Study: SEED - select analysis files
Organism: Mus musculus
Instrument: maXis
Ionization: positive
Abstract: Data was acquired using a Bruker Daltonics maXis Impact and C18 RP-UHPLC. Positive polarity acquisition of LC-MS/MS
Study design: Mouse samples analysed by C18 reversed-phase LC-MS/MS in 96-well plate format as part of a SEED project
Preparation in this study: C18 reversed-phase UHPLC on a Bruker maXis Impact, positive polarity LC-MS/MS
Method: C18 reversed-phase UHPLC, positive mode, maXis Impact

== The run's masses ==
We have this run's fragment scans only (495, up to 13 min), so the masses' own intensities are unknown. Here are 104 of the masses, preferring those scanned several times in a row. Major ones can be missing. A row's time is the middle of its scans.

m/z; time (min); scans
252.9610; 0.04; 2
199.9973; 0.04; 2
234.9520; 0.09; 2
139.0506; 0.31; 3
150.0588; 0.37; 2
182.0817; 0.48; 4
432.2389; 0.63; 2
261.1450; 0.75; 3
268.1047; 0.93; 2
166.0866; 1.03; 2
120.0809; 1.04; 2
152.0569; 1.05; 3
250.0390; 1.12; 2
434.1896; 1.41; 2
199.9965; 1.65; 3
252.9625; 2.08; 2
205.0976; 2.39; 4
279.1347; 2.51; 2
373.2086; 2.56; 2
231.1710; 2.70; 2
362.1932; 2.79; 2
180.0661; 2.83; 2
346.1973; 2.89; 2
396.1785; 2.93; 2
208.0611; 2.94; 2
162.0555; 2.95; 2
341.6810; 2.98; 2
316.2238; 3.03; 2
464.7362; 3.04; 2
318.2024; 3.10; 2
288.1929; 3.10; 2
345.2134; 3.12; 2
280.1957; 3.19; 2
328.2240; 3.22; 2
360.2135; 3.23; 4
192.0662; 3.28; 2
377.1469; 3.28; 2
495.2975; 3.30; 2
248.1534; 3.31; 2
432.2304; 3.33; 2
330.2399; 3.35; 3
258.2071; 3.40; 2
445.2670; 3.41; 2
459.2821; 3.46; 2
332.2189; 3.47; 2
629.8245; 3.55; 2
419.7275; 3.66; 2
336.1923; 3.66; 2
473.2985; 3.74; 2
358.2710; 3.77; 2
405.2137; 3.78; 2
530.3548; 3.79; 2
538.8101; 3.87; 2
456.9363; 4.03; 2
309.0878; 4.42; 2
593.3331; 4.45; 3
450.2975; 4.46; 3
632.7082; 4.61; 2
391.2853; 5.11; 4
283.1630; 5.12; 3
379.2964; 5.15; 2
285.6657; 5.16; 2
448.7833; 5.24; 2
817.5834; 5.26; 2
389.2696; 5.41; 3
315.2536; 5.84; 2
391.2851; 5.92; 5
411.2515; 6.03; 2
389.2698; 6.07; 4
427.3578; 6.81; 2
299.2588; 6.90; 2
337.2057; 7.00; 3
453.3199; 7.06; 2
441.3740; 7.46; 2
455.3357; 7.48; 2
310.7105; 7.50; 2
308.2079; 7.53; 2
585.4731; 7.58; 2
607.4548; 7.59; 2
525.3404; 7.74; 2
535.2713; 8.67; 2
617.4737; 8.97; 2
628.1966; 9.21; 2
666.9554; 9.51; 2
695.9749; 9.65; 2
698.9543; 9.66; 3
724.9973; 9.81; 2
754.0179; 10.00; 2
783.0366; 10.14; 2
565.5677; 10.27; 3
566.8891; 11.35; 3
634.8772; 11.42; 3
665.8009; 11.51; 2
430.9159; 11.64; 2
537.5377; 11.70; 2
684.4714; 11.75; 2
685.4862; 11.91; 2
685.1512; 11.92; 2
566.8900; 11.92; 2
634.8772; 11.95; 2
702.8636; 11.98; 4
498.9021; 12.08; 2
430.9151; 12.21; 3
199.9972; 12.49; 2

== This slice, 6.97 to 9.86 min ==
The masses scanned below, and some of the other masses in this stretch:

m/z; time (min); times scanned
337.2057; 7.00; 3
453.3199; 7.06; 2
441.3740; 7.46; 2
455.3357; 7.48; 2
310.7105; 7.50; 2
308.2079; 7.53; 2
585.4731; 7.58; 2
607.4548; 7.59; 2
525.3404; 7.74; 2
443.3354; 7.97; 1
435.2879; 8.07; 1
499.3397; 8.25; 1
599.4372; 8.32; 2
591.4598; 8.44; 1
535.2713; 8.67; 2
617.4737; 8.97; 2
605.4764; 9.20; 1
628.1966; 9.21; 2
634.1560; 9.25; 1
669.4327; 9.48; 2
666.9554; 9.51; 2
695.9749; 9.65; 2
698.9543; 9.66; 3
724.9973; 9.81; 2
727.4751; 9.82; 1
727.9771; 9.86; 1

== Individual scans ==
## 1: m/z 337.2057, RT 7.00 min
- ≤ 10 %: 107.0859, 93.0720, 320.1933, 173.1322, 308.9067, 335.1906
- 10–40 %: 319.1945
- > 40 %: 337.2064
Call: C19H30ClN2O+; most likely C19H29ClN2O as [M+H]+. No structure assigned. This scan alone may not settle the call.
Structure candidates for C19H29ClN2O [M+H]+, most likely first:
  33% CN1CCN(CC(c2cccc(Cl)c2)C2(O)CCCCC2)CC1
  67% none of these

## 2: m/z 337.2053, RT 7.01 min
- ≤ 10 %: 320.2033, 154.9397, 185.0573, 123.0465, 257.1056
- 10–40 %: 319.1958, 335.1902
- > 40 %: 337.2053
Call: Tentative composition C19H30ClN2O+. This scan alone may not settle the call.

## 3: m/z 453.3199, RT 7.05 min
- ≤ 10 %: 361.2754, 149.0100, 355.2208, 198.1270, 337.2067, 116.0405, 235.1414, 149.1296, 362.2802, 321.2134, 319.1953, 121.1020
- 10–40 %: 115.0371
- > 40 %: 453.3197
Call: Peaks explained: 361.2754 C23H37O3+, 121.1020 C9H13+, 115.0371 C3H8NaO3+. C24H46NaO6+; most likely C24H46O6 as [M+Na]+. No structure assigned.

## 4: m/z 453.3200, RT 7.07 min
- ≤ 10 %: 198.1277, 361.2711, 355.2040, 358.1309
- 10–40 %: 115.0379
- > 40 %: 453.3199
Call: Tentative composition C24H46NaO6+.

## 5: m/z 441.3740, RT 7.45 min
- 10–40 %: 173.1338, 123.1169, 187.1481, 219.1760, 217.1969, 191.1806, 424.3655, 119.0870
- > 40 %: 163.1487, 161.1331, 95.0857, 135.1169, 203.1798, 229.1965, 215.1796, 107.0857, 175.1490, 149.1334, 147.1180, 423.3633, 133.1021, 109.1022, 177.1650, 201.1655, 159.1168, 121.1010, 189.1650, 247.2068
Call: Fragment formulas: 163.1487 C12H19+, 161.1331 C12H17+, 95.0857 C7H11+. Composition C30H49O2+; not identified further.

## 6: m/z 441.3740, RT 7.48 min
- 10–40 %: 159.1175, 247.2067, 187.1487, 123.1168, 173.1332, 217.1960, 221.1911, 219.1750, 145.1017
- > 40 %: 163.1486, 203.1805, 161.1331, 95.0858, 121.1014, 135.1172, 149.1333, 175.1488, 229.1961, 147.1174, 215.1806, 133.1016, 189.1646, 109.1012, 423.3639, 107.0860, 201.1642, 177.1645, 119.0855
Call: Assigned ions: 203.1805 C15H23+, 163.1486 C12H19+, 161.1331 C12H17+. C30H48O2, seen as [M+H]+. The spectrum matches Soyaspongenol C, CC1(C)C=CC2(C)CCC3(C)C(=CCC4C5(C)CCC(O)C(C)(CO)C5CCC43C)C2C1 (MSI level 2).

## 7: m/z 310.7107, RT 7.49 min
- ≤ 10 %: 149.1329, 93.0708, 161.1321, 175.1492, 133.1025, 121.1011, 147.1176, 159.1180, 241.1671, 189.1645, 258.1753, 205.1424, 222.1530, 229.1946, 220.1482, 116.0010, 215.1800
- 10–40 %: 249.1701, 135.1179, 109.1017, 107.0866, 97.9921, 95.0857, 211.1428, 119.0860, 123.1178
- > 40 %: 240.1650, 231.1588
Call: Small ions: 109.1017 C8H13+, 95.0857 C7H11+, 93.0708 C7H9+.

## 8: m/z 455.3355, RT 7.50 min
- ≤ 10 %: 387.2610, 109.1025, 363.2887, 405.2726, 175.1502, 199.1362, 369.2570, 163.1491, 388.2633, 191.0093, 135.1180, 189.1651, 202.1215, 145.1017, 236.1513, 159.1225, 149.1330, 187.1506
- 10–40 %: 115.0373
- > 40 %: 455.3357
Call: Fragment formulas: 163.1491 C12H19+, 115.0373 C3H8NaO3+. C24H48NaO6+; most likely C24H48O6 as [M+Na]+. No structure assigned. Class: Fatty Acyls.

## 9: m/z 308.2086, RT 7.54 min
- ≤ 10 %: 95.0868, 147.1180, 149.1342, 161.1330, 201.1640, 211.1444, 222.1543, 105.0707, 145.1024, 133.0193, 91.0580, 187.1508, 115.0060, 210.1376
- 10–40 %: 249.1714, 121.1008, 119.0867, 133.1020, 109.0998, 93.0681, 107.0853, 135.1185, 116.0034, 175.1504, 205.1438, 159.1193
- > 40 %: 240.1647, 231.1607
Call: Small ions: 161.1330 C12H17+, 121.1008 C9H13+, 107.0853 C8H11+, 105.0707 C8H9+.

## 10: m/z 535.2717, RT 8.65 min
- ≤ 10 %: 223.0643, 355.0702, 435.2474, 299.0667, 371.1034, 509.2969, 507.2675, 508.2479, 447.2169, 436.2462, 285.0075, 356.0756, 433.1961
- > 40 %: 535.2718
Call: Reads as siloxane background ion. This scan alone may not settle the call.

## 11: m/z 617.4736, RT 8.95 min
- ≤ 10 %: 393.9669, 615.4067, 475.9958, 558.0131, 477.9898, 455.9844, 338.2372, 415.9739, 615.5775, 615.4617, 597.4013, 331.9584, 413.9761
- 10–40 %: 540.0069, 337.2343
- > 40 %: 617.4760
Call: Tentative composition C36H66NaO6+. This scan alone may not settle the call.

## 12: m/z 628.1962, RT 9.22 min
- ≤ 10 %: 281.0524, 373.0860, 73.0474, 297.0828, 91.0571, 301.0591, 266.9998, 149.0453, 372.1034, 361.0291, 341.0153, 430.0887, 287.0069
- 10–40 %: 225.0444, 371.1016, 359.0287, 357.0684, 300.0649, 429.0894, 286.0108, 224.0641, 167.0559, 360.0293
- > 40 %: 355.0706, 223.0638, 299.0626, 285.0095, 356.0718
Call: Reads as siloxane background ion.

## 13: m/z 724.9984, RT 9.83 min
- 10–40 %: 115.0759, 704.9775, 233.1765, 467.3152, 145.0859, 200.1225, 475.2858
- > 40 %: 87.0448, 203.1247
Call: Assigned product ions: 203.1247 C6H15N6O2+, 87.0448 C4H7O2+. Formula C22H20BrFN8O12 ([M+K]+), rings plus double bonds: 16. No structure assigned.

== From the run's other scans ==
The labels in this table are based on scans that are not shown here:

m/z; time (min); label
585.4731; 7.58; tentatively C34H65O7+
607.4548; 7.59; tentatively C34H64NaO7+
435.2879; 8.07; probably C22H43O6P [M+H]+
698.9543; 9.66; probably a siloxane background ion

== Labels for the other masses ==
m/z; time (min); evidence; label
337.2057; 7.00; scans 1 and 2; probably C19H29ClN2O [M+H]+
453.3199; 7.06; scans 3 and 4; probably C24H46O6 [M+Na]+
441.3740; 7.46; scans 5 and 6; putatively Soyaspongenol C, C30H48O2 [M+H]+
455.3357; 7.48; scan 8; probably C24H48O6 [M+Na]+
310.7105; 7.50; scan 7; unknown
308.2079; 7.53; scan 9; unknown
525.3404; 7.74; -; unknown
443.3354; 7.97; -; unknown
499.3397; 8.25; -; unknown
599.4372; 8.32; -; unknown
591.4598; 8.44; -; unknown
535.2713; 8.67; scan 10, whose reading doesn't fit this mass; unknown
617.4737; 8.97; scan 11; tentatively C36H66NaO6+
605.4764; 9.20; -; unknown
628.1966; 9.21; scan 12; probably a siloxane background ion
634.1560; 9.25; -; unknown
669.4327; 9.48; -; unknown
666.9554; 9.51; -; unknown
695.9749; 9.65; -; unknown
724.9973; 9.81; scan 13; probably C22H20BrFN8O12 [M+K]+
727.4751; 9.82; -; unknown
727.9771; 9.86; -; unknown